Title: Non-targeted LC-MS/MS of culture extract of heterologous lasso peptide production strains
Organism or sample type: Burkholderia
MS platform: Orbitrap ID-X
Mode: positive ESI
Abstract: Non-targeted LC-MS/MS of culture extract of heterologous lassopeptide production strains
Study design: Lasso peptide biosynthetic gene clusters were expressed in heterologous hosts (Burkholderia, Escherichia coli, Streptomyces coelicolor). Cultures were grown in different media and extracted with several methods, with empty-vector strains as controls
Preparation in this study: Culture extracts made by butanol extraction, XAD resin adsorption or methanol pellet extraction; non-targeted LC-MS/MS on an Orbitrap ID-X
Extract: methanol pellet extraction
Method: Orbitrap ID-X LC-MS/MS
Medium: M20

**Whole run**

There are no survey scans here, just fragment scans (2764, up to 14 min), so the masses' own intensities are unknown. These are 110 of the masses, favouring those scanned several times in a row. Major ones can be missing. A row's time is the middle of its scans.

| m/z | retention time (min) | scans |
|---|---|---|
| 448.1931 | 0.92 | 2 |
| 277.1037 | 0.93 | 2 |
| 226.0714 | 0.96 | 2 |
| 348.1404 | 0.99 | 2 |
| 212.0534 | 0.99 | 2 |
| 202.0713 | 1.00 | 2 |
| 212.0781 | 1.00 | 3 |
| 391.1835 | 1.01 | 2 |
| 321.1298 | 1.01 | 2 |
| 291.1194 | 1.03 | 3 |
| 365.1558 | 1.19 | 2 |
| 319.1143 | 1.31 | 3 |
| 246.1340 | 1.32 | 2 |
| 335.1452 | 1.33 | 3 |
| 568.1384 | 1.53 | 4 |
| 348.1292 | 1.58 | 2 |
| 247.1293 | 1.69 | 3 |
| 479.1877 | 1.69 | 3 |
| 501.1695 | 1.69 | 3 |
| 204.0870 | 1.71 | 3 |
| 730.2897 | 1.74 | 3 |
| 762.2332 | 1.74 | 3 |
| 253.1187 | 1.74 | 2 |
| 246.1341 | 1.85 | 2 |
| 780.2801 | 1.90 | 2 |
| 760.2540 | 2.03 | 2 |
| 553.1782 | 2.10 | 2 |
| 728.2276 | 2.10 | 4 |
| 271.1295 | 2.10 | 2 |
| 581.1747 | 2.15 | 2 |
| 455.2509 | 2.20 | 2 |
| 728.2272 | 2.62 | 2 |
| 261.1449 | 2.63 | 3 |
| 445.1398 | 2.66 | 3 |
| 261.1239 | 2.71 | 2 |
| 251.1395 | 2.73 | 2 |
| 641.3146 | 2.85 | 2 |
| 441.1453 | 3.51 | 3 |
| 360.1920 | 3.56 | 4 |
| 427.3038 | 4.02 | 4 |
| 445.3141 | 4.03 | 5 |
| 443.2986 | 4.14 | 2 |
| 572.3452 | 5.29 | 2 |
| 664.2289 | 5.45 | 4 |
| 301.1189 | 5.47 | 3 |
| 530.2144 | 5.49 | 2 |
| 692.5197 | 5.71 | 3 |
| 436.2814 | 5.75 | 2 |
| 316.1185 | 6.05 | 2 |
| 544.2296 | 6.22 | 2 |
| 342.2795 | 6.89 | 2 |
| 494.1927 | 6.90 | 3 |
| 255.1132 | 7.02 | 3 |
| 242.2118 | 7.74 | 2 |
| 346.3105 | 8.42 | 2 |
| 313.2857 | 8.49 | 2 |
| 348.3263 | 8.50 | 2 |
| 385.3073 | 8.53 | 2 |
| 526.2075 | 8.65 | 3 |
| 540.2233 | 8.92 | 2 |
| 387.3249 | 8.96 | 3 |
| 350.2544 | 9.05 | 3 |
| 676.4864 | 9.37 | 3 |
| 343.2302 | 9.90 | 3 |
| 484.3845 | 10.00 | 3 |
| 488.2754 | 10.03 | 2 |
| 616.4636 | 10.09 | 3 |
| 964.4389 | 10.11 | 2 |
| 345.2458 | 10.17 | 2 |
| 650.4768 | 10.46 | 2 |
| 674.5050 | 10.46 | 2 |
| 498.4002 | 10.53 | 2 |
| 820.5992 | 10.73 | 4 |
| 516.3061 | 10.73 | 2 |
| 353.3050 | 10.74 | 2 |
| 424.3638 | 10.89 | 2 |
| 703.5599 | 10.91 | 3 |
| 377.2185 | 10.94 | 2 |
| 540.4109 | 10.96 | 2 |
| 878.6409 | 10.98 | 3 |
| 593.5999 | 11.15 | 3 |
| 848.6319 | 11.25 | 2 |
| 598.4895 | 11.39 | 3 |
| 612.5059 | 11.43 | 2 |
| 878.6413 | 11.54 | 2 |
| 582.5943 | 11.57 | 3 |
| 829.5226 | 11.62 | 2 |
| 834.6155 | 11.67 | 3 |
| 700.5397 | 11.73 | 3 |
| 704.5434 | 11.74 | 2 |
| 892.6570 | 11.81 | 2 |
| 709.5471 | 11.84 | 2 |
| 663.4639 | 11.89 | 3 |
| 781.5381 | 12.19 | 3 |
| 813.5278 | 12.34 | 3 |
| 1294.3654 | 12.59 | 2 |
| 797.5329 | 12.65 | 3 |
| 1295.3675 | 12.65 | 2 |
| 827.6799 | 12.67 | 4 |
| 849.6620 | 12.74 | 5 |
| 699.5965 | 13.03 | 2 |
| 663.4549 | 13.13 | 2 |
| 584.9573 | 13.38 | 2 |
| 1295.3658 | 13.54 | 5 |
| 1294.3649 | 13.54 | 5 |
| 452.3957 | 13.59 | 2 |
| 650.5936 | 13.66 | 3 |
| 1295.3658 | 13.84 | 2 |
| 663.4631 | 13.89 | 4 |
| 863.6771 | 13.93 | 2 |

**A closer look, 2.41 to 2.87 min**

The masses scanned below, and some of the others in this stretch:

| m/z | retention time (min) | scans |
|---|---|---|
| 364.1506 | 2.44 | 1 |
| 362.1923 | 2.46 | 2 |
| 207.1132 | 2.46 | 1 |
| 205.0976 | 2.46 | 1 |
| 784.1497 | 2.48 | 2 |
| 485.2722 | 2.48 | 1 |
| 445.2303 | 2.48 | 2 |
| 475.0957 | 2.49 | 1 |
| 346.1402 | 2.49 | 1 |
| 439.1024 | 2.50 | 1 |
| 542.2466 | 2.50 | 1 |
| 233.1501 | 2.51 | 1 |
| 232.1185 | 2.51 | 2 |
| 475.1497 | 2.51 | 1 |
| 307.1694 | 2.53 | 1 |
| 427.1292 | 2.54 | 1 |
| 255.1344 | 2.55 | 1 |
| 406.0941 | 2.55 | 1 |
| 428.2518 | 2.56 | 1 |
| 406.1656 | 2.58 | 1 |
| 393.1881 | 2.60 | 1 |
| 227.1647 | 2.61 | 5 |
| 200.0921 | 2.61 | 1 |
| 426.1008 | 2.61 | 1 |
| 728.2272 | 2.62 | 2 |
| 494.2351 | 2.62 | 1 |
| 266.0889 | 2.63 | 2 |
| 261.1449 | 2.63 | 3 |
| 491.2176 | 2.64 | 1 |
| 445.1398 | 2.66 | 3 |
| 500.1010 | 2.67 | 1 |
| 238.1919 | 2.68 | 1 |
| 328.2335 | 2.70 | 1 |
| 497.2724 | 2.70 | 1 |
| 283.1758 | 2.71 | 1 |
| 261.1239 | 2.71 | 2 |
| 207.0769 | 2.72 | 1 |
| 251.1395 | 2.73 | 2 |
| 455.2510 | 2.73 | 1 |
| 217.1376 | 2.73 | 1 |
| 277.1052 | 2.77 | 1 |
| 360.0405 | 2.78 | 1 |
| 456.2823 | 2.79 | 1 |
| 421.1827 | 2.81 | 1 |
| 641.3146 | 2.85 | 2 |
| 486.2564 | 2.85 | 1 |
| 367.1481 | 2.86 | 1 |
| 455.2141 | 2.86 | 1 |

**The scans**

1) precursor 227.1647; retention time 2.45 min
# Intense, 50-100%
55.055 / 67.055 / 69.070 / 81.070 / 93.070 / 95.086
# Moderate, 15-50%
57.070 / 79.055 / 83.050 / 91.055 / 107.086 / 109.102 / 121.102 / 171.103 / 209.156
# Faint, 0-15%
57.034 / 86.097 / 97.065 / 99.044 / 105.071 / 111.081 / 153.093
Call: Neutral losses: C4H8 to 171.103. By mass alone: 121.102 C9H13+, 111.081 C7H11O+, 109.102 C8H13+, 107.086 C8H11+, 99.044 C5H7O2+, 97.065 C6H9O+, 95.086 C7H11+, 93.070 C7H9+, 83.050 C5H7O+, 81.070 C6H9+, 79.055 C6H7+, 69.070 C5H9+, 67.055 C5H7+, 57.070 C4H9+, 57.034 C3H5O+, 55.055 C4H7+.

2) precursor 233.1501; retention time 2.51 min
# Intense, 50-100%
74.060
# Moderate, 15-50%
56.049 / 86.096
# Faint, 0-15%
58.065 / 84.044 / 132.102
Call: Ion formula C10H21N2O4+; adduct and structure open. Likely class: Carboxylic acids and derivatives.
Peaks:
132.102 C6H14NO2+
86.096 C5H12N+
84.044 C4H6NO+
74.060 C3H8NO+
58.065 C3H8N+
56.049 C3H6N+

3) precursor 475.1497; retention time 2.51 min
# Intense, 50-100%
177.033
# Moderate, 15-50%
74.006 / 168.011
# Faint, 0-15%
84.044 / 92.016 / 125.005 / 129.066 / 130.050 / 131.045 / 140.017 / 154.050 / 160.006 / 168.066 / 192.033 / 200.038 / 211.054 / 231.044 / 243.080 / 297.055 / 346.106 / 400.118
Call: Candidate ion formulas, none certain: C18H27N4O9S+, score 0.19. Neutral losses: C5H7NO3 to 346.106. By mass alone: 168.066 C8H10NO3+, 130.050 C5H8NO3+, 129.066 C5H9N2O2+.

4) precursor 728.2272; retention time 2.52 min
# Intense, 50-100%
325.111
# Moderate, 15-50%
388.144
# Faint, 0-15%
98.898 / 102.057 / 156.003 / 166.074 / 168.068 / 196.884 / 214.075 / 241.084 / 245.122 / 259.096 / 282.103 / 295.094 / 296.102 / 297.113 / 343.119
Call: No confident match or formula.

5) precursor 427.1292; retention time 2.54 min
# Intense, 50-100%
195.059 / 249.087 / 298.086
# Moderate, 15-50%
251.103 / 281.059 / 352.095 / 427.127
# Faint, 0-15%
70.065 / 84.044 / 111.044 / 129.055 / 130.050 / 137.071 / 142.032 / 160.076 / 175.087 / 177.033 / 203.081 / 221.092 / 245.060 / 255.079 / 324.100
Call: Candidate ion formulas, none certain: C17H23N4O7S+, score 0.39. Neutral losses: C2H5NO2 to 352.095, C5H7NO3 to 298.086. By mass alone: 137.071 C7H9N2O+, 130.050 C5H8NO3+, 84.044 C4H6NO+, 70.065 C4H8N+.

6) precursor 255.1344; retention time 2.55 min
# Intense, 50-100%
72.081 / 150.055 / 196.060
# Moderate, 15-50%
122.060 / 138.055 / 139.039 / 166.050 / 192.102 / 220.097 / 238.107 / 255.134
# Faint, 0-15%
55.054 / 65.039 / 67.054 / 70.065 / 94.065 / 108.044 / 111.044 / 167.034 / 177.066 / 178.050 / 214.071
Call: C12H19N2O4+; most likely C12H18N2O4 as [M+H]+. No structure assigned.
Peaks:
255.134 C12H19N2O4+ (precursor)
238.107 C12H16NO4+
220.097 C12H14NO3+
196.060 C9H10NO4+
192.102 C11H14NO2+
178.050 C9H8NO3+
167.034 C8H7O4+
166.050 C8H8NO3+
150.055 C8H8NO2+
139.039 C7H7O3+
138.055 C7H8NO2+
122.060 C7H8NO+
94.065 C6H8N+
72.081 C4H10N+
70.065 C4H8N+
67.054 C5H7+
55.054 C4H7+

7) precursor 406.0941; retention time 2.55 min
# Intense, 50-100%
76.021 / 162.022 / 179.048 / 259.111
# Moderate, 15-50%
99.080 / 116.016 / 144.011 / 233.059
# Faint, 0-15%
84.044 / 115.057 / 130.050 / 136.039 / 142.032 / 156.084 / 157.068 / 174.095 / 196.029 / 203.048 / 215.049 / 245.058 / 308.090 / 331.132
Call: Candidate ion formulas, none certain: C17H21NNaO7S+, score 0.22. By mass alone: 130.050 C5H8NO3+, 99.080 C6H11O+, 84.044 C4H6NO+.

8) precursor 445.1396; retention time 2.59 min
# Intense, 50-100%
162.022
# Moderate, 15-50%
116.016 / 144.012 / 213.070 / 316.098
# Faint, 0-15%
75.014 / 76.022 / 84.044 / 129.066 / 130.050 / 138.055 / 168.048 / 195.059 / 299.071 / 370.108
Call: Best ion formula, uncertain: C17H25N4O8S+.
Peaks:
168.048 C8H10NOS+
162.022 C5H8NO3S+
144.012 C5H6NO2S+
138.055 C7H8NO2+
116.016 C4H6NOS+
84.044 C4H6NO+

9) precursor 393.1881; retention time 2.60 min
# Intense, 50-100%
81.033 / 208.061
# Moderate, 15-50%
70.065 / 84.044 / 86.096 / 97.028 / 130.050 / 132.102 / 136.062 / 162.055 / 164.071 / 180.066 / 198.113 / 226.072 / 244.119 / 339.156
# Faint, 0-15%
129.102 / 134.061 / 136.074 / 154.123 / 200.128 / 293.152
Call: C16H29N2O9+; most likely C16H28N2O9 as [M+H]+. No structure assigned. Likely class: Carboxylic acids and derivatives.
Peaks:
339.156 C16H23N2O6+
244.119 C11H18NO5+
208.061 C10H10NO4+
200.128 C10H18NO3+
198.113 C10H16NO3+
180.066 C9H10NO3+
164.071 C9H10NO2+
162.055 C9H8NO2+
154.123 C9H16NO+
134.061 C8H8NO+
132.102 C6H14NO2+
130.050 C5H8NO3+
129.102 C6H13N2O+
97.028 C5H5O2+
86.096 C5H12N+
84.044 C4H6NO+
81.033 C5H5O+
70.065 C4H8N+

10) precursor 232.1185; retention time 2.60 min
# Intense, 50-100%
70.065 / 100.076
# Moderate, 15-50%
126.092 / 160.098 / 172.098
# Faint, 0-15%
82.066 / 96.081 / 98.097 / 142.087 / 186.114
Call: C10H18NO5+; most likely C10H17NO5 as [M+H]+. No structure assigned.
Peaks:
126.092 C7H12NO+
100.076 C5H10NO+
98.097 C6H12N+
82.066 C5H8N+
70.065 C4H8N+

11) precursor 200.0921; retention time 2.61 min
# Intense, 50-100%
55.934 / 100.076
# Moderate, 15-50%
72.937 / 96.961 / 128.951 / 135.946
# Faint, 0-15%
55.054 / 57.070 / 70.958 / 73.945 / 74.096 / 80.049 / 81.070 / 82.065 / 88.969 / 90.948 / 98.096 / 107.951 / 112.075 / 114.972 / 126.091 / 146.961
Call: C9H14NO4+; most likely C9H13NO4 as [M+H]+. No structure assigned. Some main peaks are unassigned, so the spectrum may be mixed.

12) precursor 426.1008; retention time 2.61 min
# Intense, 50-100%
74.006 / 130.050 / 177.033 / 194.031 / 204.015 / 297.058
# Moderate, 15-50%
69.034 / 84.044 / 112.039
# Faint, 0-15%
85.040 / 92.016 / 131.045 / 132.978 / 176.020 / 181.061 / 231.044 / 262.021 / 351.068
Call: Candidate ion formulas, none certain: C14H24N3O8S2+, score 0.75. If right, neutral C14H23N3O8S2, [M+H]+. If C14H24N3O8S2+: fragments: 351.068 C12H19N2O6S2+, 297.058 C9H17N2O5S2+, 262.021 C9H12NO4S2+, 204.015 C7H10NO2S2+, 194.031 C6H12NO2S2+, 176.020 C6H10NOS2+, 131.045 C4H7N2O3+, 130.050 C5H8NO3+, 112.039 C5H6NO2+, 84.044 C4H6NO+, 74.006 C2H4NS+, 69.034 C4H5O+. Neutral losses: C5H7NO3 to 297.058.

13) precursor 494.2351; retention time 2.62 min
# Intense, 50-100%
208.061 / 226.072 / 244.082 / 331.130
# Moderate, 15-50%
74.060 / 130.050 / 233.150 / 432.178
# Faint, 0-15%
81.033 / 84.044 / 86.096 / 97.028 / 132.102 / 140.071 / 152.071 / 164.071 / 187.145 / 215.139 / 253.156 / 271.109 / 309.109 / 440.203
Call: By mass alone: 152.071 C8H10NO2+, 140.071 C7H10NO2+, 132.102 C6H14NO2+, 130.050 C5H8NO3+, 97.028 C5H5O2+, 86.096 C5H12N+, 84.044 C4H6NO+, 81.033 C5H5O+, 74.060 C3H8NO+.

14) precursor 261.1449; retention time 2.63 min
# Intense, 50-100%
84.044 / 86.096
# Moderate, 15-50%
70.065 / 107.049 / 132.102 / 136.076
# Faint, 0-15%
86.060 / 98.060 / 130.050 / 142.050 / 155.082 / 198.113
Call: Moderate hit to gamma-Glutamylleucine, CC(C)CC(N=C(O)CCC(N)C(=O)O)C(=O)O; C11H20N2O5 as [M+H]+. The formula is firmer than the structure. Belongs to Organic acids and derivatives > Carboxylic acids and derivatives.
Peaks:
198.113 C10H16NO3+
142.050 C6H8NO3+
132.102 C6H14NO2+
130.050 C5H8NO3+
86.096 C5H12N+
86.060 C4H8NO+
84.044 C4H6NO+

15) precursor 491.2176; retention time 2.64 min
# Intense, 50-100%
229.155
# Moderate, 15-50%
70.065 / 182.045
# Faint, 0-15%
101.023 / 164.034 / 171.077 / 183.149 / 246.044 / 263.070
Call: Ion formula C20H35N4O8S+; adduct and structure open. Likely class: Polypeptides.
Peaks:
246.044 C9H12NO5S+
229.155 C11H21N2O3+
183.149 C10H19N2O+
182.045 C8H8NO4+
171.077 C7H11N2O3+
164.034 C8H6NO3+
101.023 C4H5O3+
70.065 C4H8N+

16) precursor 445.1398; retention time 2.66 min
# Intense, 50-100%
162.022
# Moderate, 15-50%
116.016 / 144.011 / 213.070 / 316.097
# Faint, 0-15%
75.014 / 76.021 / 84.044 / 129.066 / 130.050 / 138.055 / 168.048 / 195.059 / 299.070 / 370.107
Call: Best ion formula, uncertain: C17H25N4O8S+.
Peaks:
370.107 C15H20N3O6S+
316.097 C12H18N3O5S+
299.070 C12H15N2O5S+
195.059 C9H11N2OS+
168.048 C8H10NOS+
162.022 C5H8NO3S+
144.011 C5H6NO2S+
138.055 C7H8NO2+
130.050 C5H8NO3+
116.016 C4H6NOS+
84.044 C4H6NO+

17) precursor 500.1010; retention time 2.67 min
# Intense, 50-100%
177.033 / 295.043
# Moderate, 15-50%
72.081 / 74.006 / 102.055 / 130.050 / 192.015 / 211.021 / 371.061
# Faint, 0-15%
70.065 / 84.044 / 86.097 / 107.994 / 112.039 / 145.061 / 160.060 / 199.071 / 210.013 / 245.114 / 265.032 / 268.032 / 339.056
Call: By mass alone: 145.061 C5H9N2O3+, 130.050 C5H8NO3+, 112.039 C5H6NO2+, 102.055 C4H8NO2+, 86.097 C5H12N+, 84.044 C4H6NO+, 72.081 C4H10N+, 70.065 C4H8N+.

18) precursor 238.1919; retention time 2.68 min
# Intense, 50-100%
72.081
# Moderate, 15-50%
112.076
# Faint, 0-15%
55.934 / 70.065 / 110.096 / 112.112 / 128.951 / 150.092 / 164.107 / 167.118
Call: Best ion formula, uncertain: C13H24N3O+.
Peaks:
167.118 C9H15N2O+
164.107 C10H14NO+
150.092 C9H12NO+
112.076 C6H10NO+
110.096 C7H12N+
72.081 C4H10N+
70.065 C4H8N+

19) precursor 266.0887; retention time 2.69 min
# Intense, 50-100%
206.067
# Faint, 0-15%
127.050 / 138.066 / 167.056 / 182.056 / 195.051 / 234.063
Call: C10H12N5O4+; most likely C10H11N5O4 as [M+H]+. No structure assigned.
Peaks:
234.063 C9H8N5O3+
206.067 C8H8N5O2+
195.051 C7H7N4O3+
182.056 C7H8N3O3+
167.056 C6H7N4O2+
127.050 C5H7N2O2+

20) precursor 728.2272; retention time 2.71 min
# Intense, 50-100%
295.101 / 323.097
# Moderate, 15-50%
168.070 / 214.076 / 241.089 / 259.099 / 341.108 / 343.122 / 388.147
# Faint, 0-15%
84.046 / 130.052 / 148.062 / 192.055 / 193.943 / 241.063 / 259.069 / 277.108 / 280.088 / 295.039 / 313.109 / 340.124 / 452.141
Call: Unknown.

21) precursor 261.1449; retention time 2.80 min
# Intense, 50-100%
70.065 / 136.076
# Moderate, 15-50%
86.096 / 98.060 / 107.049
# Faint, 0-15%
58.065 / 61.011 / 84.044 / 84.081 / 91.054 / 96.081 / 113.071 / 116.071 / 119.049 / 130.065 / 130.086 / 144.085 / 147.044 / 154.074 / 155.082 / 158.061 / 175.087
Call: [M+H]+ of C11H20N2O5; a weak lead is gamma-Glutamylleucine, CC(C)CC(NC(=O)CCC(N)C(=O)O)C(=O)O or something close to it. Likely class: Carboxylic acids and derivatives.
Peaks:
175.087 C10H11N2O+
158.061 C10H8NO+
155.082 C7H11N2O2+
136.076 C8H10NO+
130.086 C6H12NO2+
130.065 C9H8N+
119.049 C8H7O+
116.071 C5H10NO2+
113.071 C5H9N2O+
107.049 C7H7O+
98.060 C5H8NO+
91.054 C7H7+
86.096 C5H12N+
84.044 C4H6NO+
70.065 C4H8N+
Possible structures for C11H20N2O5 [M+H]+ (probability):
gamma-Glutamylleucine, CC(C)CC(NC(=O)CCC(N)C(=O)O)C(=O)O, p=0.21
gamma-Glu-Ile, CCC(C)C(NC(=O)CCC(N)C(=O)O)C(=O)O, p=0.05
other, p=0.74

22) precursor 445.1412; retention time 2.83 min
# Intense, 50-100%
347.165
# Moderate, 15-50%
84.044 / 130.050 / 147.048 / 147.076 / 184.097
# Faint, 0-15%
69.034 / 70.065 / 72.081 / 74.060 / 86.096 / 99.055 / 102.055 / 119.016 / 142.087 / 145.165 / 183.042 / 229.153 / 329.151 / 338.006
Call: Neutral losses: H3PO4 to 347.165. By mass alone: 147.076 C5H11N2O3+, 142.087 C7H12NO2+, 130.050 C5H8NO3+, 102.055 C4H8NO2+, 86.096 C5H12N+, 84.044 C4H6NO+, 74.060 C3H8NO+, 72.081 C4H10N+, 70.065 C4H8N+, 69.034 C4H5O+.

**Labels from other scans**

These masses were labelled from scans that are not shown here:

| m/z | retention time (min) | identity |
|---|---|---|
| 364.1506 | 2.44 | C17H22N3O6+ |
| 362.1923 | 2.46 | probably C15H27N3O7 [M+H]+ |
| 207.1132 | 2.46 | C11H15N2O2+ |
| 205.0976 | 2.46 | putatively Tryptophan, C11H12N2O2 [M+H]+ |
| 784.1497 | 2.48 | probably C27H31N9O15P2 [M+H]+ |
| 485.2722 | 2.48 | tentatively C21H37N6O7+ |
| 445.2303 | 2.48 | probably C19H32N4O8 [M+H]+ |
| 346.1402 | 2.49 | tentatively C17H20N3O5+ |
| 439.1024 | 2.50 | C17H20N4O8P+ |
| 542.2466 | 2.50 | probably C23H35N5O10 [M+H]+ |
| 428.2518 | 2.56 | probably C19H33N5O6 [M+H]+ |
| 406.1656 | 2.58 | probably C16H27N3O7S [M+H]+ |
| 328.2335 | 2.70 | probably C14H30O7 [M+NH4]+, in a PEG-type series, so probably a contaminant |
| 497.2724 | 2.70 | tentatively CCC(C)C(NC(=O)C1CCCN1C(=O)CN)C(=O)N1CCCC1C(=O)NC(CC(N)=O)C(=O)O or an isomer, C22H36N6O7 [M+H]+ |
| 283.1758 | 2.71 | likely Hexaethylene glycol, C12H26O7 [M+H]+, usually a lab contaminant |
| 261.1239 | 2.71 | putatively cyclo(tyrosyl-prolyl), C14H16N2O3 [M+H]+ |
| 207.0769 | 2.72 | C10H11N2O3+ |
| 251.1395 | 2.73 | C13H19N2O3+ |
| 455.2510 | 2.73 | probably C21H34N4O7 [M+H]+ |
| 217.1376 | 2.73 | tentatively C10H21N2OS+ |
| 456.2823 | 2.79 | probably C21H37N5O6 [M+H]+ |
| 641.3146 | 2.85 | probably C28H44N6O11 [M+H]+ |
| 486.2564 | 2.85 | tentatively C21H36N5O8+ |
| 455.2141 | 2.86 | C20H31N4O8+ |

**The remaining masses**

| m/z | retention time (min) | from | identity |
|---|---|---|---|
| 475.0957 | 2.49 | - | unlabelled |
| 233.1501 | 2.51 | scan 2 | C10H21N2O4+ |
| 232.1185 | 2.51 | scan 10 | probably C10H17NO5 [M+H]+ |
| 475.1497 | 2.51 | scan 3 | unlabelled |
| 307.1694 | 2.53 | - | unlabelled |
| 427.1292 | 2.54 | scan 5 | unlabelled |
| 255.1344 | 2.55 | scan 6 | probably C12H18N2O4 [M+H]+ |
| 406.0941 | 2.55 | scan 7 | unlabelled |
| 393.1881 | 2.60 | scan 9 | probably C16H28N2O9 [M+H]+ |
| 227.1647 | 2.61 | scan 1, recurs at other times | unlabelled (perhaps background, or a peak's tail) |
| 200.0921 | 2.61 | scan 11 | probably C9H13NO4 [M+H]+ (the spectrum may be mixed) |
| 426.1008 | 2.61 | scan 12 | unlabelled |
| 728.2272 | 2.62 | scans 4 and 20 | unlabelled |
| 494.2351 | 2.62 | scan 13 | unlabelled |
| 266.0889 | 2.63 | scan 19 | probably C10H11N5O4 [M+H]+ |
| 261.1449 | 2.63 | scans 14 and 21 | tentatively gamma-Glutamylleucine or an isomer, C11H20N2O5 [M+H]+ |
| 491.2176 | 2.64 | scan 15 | C20H35N4O8S+ |
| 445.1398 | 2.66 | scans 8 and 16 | tentatively C17H25N4O8S+ |
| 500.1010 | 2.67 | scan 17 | unlabelled |
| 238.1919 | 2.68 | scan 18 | tentatively C13H24N3O+ |
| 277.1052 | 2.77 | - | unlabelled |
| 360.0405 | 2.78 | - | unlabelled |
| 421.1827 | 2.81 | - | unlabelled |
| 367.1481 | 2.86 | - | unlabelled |